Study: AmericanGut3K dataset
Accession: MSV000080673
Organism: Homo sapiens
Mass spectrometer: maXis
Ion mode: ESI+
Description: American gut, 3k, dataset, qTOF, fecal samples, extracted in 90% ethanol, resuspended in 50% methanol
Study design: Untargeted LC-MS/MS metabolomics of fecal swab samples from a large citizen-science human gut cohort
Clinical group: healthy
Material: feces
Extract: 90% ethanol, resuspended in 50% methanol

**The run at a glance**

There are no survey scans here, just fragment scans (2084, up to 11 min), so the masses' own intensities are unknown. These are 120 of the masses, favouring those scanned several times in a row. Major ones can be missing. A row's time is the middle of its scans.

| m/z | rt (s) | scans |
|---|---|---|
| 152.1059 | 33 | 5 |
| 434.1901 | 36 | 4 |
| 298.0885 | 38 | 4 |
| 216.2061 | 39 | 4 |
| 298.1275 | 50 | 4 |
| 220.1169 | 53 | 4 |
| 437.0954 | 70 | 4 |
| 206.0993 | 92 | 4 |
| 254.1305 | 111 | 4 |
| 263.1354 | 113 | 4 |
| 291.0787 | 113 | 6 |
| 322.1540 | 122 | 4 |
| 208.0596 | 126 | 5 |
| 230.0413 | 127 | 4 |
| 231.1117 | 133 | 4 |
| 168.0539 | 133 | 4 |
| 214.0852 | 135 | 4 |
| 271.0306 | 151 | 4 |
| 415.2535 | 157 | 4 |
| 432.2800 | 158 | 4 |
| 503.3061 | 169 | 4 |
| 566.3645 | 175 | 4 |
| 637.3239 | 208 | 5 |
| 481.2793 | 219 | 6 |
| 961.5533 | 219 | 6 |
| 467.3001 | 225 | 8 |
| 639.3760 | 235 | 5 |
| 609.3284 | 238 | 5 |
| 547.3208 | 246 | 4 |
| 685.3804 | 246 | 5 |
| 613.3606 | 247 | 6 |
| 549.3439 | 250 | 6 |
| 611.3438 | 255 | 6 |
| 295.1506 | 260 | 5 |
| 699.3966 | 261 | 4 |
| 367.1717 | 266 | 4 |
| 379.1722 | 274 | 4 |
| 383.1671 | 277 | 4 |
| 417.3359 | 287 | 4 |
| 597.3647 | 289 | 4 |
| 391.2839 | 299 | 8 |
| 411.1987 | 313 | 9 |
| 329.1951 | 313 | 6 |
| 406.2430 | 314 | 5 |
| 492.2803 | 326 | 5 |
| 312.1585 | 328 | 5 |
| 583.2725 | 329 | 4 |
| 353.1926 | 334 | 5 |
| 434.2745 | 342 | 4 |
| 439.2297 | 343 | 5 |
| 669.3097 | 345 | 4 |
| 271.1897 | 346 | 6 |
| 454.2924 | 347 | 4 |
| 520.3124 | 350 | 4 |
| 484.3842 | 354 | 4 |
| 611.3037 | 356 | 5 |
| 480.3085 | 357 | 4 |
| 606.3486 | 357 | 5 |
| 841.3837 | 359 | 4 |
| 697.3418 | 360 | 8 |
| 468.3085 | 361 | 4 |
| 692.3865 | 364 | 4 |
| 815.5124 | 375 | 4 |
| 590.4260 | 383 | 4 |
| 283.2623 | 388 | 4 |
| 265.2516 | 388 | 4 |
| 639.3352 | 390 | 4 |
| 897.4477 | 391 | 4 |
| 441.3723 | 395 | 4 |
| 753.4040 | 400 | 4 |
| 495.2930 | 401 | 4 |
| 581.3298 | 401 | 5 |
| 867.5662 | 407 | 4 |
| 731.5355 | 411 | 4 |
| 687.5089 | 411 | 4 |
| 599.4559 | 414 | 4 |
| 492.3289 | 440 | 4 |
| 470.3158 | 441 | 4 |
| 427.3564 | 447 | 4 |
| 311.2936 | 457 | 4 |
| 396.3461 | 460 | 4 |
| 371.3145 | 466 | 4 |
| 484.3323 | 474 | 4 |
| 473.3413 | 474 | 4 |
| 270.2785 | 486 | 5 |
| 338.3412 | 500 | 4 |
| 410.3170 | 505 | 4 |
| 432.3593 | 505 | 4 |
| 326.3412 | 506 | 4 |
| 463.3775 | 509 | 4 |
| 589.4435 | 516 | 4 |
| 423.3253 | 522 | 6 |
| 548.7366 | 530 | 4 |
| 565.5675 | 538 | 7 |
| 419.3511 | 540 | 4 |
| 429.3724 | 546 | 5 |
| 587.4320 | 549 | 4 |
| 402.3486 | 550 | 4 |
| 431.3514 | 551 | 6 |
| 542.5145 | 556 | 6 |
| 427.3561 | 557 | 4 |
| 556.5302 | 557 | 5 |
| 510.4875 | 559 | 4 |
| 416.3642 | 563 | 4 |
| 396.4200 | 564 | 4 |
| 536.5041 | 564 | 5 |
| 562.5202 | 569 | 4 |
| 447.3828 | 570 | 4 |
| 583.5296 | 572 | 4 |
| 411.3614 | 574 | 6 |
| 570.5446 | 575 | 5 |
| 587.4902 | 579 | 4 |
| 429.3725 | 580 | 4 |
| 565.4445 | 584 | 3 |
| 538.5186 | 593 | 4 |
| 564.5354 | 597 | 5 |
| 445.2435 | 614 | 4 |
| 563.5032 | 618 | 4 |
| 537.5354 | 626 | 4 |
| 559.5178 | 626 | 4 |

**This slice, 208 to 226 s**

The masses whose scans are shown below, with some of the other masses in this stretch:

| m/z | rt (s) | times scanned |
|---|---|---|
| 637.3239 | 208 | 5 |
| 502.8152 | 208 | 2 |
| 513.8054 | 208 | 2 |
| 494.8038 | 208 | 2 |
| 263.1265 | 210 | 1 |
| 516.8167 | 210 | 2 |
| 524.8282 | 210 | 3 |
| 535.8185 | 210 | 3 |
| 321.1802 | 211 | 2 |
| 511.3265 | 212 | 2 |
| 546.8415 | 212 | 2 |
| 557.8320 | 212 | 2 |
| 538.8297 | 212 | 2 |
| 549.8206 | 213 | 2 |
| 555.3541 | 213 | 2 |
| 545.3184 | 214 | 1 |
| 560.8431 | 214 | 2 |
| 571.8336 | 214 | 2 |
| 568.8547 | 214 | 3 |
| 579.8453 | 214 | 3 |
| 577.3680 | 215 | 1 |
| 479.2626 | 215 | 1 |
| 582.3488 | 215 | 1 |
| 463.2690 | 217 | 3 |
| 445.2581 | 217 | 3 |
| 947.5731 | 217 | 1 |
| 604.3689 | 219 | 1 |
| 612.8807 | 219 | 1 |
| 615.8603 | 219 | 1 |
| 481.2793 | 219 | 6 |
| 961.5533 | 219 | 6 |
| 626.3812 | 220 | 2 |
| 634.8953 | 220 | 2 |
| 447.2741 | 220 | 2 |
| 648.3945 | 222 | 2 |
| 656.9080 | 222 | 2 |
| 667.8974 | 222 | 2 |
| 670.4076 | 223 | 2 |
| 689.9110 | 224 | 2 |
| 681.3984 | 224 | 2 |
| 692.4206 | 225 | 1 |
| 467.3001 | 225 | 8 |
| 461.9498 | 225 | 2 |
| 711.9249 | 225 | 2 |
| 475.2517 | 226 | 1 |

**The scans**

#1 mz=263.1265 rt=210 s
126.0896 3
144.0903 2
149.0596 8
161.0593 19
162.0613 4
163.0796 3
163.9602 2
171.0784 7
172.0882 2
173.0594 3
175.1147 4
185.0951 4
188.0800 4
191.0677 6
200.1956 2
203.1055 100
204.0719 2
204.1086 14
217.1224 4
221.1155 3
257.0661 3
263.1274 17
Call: The ion is C15H19O4+. (p = 1.00).
Peaks: m/z 263.1274 C15H19O4+ precursor | m/z 203.1055 C13H15O2+ (loss of C2H4O2) | m/z 161.0593 C10H9O2+ | m/z 149.0596 C9H9O2+

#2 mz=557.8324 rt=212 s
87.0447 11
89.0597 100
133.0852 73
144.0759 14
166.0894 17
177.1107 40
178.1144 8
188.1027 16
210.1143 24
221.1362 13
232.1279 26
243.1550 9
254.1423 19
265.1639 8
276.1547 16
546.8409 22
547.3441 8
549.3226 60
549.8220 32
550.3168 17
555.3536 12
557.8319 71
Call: Low-mass fragments fit 89.0597 C4H9O2+, 87.0447 C4H7O2+. No confident formula. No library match.

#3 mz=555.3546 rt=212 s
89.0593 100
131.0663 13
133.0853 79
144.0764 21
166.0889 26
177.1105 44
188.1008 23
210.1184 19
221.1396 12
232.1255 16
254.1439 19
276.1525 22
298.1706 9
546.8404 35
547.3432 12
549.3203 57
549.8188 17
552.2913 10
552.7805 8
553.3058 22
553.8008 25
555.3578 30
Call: Best ion formula, uncertain: C30H51O9+. This scan alone may not settle the call.

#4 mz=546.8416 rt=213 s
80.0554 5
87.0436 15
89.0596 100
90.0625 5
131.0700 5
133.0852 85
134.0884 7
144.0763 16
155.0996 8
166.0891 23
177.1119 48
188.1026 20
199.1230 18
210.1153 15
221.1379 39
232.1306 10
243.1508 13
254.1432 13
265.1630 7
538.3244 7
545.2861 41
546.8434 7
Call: Low-mass fragments fit 89.0596 C4H9O2+, 87.0436 C4H7O2+. No confident formula. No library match.

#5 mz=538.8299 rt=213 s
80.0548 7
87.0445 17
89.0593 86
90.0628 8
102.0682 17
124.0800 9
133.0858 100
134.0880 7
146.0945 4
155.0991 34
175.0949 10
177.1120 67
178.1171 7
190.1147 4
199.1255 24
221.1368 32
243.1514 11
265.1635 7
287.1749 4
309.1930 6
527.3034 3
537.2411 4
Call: Low-mass fragments fit 133.0858 C6H13O3+, 89.0593 C4H9O2+, 87.0445 C4H7O2+. No confident formula. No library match.

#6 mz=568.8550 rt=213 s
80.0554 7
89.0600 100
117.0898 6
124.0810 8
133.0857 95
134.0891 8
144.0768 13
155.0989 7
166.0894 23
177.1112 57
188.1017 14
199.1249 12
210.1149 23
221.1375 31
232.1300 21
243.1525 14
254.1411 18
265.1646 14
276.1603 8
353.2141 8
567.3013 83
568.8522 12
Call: Low-mass fragments fit 133.0857 C6H13O3+, 89.0600 C4H9O2+. No confident formula. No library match.

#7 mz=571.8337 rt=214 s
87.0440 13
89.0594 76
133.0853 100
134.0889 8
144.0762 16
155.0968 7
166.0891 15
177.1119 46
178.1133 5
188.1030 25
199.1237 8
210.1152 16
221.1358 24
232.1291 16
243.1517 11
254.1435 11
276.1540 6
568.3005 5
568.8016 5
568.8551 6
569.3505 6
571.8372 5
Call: Low-mass fragments fit 89.0594 C4H9O2+, 87.0440 C4H7O2+. No confident formula. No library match.

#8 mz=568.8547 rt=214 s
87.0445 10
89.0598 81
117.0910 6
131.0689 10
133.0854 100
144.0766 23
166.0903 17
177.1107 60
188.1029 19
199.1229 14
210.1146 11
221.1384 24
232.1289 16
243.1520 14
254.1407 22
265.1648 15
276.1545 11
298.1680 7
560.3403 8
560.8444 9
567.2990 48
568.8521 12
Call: Low-mass fragments fit 117.0910 C6H13O2+, 89.0598 C4H9O2+, 87.0445 C4H7O2+. No confident formula. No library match.

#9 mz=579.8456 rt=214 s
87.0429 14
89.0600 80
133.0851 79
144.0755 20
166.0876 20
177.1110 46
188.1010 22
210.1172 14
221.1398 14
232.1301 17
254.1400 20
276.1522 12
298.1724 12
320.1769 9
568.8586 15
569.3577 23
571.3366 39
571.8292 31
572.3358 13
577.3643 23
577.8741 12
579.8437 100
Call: Low-mass fragments fit 144.0755 C5H10N3O2+, 89.0600 C4H9O2+, 87.0429 C4H7O2+. No confident formula. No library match.

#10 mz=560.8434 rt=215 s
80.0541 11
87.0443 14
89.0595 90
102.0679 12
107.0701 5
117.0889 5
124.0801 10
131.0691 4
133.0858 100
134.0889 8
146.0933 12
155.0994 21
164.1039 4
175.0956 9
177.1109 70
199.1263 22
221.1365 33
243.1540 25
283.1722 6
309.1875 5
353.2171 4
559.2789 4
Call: Low-mass fragments fit 133.0858 C6H13O3+, 89.0595 C4H9O2+, 87.0443 C4H7O2+. No confident formula. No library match.

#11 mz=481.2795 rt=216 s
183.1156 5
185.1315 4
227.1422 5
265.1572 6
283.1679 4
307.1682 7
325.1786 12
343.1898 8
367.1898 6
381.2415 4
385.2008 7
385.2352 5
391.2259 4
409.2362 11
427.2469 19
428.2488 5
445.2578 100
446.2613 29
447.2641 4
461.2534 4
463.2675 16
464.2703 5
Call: Best ion formula, uncertain: C26H41O8+. (p = 0.64).
Peaks: m/z 463.2675 C26H39O7+ (loss of H2O) | m/z 445.2578 C26H37O6+ (loss of 2 H2O) | m/z 427.2469 C26H35O5+ (loss of 3 H2O) | m/z 409.2362 C26H33O4+ | m/z 391.2259 C26H31O3+ | m/z 385.2352 C24H33O4+ | m/z 385.2008 C23H29O5+ | m/z 367.1898 C23H27O4+ | m/z 227.1422 C16H19O+ | m/z 183.1156 C14H15+

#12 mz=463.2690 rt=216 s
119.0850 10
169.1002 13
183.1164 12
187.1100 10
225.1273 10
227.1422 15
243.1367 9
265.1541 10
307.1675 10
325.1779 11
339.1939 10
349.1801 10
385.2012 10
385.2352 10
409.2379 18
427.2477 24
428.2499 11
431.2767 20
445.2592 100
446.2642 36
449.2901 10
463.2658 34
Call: Best ion formula, uncertain: C26H39O7+. (p = 0.57).
Peaks: m/z 463.2658 C26H39O7+ precursor | m/z 445.2592 C26H37O6+ (loss of H2O) | m/z 427.2477 C26H35O5+ (loss of 2 H2O) | m/z 409.2379 C26H33O4+ (loss of 3 H2O) | m/z 385.2352 C24H33O4+ (loss of C2H6O3) | m/z 385.2012 C23H29O5+ | m/z 349.1801 C23H25O3+ | m/z 243.1367 C16H19O2+ | m/z 227.1422 C16H19O+ | m/z 225.1273 C16H17O+ | m/z 187.1100 C13H15O+ | m/z 183.1164 C14H15+ | m/z 169.1002 C13H13+ | m/z 119.0850 C9H11+

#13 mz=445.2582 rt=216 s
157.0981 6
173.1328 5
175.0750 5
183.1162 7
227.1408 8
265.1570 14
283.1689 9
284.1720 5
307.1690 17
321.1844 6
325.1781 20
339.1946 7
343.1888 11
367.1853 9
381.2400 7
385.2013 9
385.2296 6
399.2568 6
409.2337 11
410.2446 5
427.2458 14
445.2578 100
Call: Best ion formula, uncertain: C26H37O6+. (p = 0.60).
Peaks: m/z 445.2578 C26H37O6+ precursor | m/z 427.2458 C26H35O5+ (loss of H2O) | m/z 410.2446 C26H34O4+• | m/z 409.2337 C26H33O4+ (loss of 2 H2O) | m/z 385.2013 C23H29O5+ (loss of C3H8O) | m/z 381.2400 C25H33O3+ (loss of CH2O2 + H2O) | m/z 343.1888 C21H27O4+ | m/z 339.1946 C22H27O3+ | m/z 325.1781 C21H25O3+ | m/z 283.1689 C19H23O2+ | m/z 265.1570 C19H21O+ | m/z 227.1408 C16H19O+ | m/z 183.1162 C14H15+ | m/z 175.0750 C11H11O2+ | m/z 173.1328 C13H17+

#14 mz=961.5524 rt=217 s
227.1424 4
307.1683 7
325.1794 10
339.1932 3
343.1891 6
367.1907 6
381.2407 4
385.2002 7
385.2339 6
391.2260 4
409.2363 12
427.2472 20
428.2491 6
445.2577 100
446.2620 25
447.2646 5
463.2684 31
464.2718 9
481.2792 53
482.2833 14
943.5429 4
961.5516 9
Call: The ion is C52H81O16+. (p = 0.93).
Peaks: m/z 961.5516 C52H81O16+ precursor | m/z 481.2792 C26H41O8+ | m/z 463.2684 C26H39O7+ | m/z 445.2577 C26H37O6+ | m/z 427.2472 C26H35O5+ | m/z 409.2363 C26H33O4+ | m/z 391.2260 C26H31O3+ | m/z 385.2339 C24H33O4+ | m/z 385.2002 C23H29O5+ | m/z 367.1907 C23H27O4+ | m/z 343.1891 C21H27O4+ | m/z 325.1794 C21H25O3+ | m/z 307.1683 C21H23O2+ | m/z 227.1424 C16H19O+

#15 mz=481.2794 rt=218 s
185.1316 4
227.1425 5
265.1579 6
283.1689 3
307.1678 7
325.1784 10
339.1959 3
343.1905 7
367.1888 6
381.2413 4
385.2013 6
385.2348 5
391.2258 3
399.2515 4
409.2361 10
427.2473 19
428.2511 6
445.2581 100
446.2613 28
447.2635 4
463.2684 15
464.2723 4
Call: Best ion formula, uncertain: C26H41O8+. (p = 0.64).
Peaks: m/z 463.2684 C26H39O7+ (loss of H2O) | m/z 445.2581 C26H37O6+ (loss of 2 H2O) | m/z 427.2473 C26H35O5+ (loss of 3 H2O) | m/z 409.2361 C26H33O4+ | m/z 385.2348 C24H33O4+ | m/z 385.2013 C23H29O5+ | m/z 381.2413 C25H33O3+ | m/z 367.1888 C23H27O4+ | m/z 227.1425 C16H19O+

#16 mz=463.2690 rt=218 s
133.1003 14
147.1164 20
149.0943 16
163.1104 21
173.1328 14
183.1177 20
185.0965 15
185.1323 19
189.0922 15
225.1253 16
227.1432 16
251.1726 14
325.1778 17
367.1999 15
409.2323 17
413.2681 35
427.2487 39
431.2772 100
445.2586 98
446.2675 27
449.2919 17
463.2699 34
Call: Best ion formula, uncertain: C26H39O7+.

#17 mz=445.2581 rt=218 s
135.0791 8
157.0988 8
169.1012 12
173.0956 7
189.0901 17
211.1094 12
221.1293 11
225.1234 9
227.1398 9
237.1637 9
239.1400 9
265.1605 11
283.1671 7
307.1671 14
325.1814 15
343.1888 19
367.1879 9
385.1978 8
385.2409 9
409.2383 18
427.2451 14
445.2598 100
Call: Best ion formula, uncertain: C26H37O6+.

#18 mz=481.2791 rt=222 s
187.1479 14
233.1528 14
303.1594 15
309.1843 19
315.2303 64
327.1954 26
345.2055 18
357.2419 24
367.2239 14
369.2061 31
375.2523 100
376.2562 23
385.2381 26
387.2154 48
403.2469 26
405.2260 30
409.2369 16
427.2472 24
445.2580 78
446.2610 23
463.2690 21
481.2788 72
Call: Ion C26H41O8+, likely [M+H]+ of C26H40O8; structure open. (p = 0.80).
Peaks: m/z 481.2788 C26H41O8+ precursor | m/z 463.2690 C26H39O7+ (loss of H2O) | m/z 445.2580 C26H37O6+ (loss of 2 H2O) | m/z 427.2472 C26H35O5+ (loss of 3 H2O) | m/z 409.2369 C26H33O4+ | m/z 405.2260 C23H33O6+ (loss of C3H8O2) | m/z 403.2469 C24H35O5+ (loss of C2H6O3) | m/z 387.2154 C23H31O5+ | m/z 385.2381 C24H33O4+ | m/z 375.2523 C23H35O4+ | m/z 369.2061 C23H29O4+ | m/z 367.2239 C24H31O3+ | m/z 357.2419 C23H33O3+ | m/z 345.2055 C21H29O4+ | m/z 315.2303 C21H31O2+ | m/z 303.1594 C18H23O4+ | m/z 233.1528 C15H21O2+ | m/z 187.1479 C14H19+

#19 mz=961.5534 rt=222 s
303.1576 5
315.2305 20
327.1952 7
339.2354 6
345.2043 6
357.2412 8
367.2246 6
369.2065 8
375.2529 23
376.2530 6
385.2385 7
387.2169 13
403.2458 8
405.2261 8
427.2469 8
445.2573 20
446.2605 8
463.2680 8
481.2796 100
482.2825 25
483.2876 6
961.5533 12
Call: Elutes with scan 18, and the two masses fit one molecule, C26H40O8, as [M+H]+ there and [2M+H]+ here. The ion is then C52H81O16+.
Peaks: m/z 961.5533 C52H81O16+ precursor | m/z 481.2796 C26H41O8+ | m/z 463.2680 C26H39O7+ | m/z 445.2573 C26H37O6+ | m/z 427.2469 C26H35O5+ | m/z 405.2261 C23H33O6+ | m/z 403.2458 C24H35O5+ | m/z 387.2169 C23H31O5+ | m/z 375.2529 C23H35O4+ | m/z 369.2065 C23H29O4+ | m/z 367.2246 C24H31O3+ | m/z 357.2412 C23H33O3+ | m/z 345.2043 C21H29O4+ | m/z 339.2354 C16H35O7+ | m/z 327.1952 C21H27O3+ | m/z 315.2305 C21H31O2+ | m/z 303.1576 C18H23O4+

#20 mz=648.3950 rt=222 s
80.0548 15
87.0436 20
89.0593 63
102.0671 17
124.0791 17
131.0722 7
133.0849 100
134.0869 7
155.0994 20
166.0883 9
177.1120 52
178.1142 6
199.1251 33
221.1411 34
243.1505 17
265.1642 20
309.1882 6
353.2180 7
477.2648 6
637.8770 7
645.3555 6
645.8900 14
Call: Best ion formula, uncertain: C32H58NO12+. This scan alone may not settle the call. (p = 0.78).
Peaks: m/z 477.2648 C23H41O10+ | m/z 309.1882 C14H29O7+ | m/z 265.1642 C12H25O6+ | m/z 221.1411 C13H19NO2+• | m/z 177.1120 C8H17O4+ | m/z 133.0849 C6H13O3+ | m/z 89.0593 C4H9O2+ | m/z 87.0436 C4H7O2+

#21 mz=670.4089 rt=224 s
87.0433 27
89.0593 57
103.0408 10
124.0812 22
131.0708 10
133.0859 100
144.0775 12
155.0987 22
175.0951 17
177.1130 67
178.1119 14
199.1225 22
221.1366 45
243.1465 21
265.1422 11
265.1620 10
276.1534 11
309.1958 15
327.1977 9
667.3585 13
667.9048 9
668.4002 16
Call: Low-mass fragments fit 133.0859 C6H13O3+, 89.0593 C4H9O2+, 87.0433 C4H7O2+. No confident formula. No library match.

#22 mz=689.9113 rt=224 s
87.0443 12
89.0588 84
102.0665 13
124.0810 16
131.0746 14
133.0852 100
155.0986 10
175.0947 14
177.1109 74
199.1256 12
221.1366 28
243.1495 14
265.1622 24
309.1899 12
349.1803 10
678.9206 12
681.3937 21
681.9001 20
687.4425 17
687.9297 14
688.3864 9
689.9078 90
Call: Low-mass fragments fit 89.0588 C4H9O2+, 87.0443 C4H7O2+. No confident formula. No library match.

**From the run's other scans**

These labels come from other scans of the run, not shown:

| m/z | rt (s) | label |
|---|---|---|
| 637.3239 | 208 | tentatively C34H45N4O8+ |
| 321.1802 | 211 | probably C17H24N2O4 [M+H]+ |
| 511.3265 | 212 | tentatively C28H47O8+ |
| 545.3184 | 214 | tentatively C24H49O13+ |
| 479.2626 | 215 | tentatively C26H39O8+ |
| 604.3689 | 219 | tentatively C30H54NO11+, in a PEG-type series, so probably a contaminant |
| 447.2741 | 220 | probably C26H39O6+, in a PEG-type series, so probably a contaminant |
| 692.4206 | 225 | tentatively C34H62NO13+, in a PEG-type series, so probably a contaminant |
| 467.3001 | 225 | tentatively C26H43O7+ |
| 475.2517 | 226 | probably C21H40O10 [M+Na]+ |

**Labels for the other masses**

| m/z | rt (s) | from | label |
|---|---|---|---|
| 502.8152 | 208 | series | likely an ethoxylated polymer, in a series with steps of C2H4O |
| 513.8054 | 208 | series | likely an ethoxylated polymer, in a series with steps of C2H4O |
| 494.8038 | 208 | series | likely an ethoxylated polymer, in a series with steps of C2H4O |
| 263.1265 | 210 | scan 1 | C15H19O4+ |
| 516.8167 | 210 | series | likely an ethoxylated polymer, in a series with steps of C2H4O |
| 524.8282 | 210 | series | likely an ethoxylated polymer, in a series with steps of C2H4O |
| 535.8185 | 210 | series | likely an ethoxylated polymer, in a series with steps of C2H4O |
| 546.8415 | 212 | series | likely an ethoxylated polymer, in a series with steps of C2H4O |
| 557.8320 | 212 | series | likely an ethoxylated polymer, in a series with steps of C2H4O |
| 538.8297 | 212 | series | likely an ethoxylated polymer, in a series with steps of C2H4O |
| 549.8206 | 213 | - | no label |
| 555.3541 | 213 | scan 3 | tentatively C30H51O9+ |
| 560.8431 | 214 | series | likely an ethoxylated polymer, in a series with steps of C2H4O |
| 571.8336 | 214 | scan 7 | no label |
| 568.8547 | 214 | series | likely an ethoxylated polymer, in a series with steps of C2H4O |
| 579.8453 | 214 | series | likely an ethoxylated polymer, in a series with steps of C2H4O |
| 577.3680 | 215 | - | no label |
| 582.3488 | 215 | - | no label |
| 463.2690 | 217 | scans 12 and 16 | tentatively C26H39O7+ |
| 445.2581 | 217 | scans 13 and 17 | tentatively C26H37O6+ |
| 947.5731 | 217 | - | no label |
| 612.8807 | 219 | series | likely an ethoxylated polymer, in a series with steps of C2H4O |
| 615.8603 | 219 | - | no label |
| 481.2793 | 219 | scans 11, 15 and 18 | probably C26H40O8 [M+H]+ |
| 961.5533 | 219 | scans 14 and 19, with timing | probably [2M+H]+ of the molecule that gives 481.2793 (C26H40O8) |
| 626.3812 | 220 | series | likely an ethoxylated polymer, in a series with steps of C2H4O |
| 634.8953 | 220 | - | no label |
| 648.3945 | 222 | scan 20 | tentatively C32H58NO12+, in a PEG-type series, so probably a contaminant |
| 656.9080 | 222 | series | likely an ethoxylated polymer, in a series with steps of C2H4O |
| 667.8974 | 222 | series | likely an ethoxylated polymer, in a series with steps of C2H4O |
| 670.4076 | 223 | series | likely an ethoxylated polymer, in a series with steps of C2H4O |
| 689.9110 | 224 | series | likely an ethoxylated polymer, in a series with steps of C2H4O |
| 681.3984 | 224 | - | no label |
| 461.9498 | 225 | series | likely an ethoxylated polymer, in a series with steps of C2H4O |
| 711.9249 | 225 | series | likely an ethoxylated polymer, in a series with steps of C2H4O |

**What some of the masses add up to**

- At 219 s, 2 masses probably come from one molecule, C26H40O8: 481.2793 [M+H]+ and 961.5533 [2M+H]+.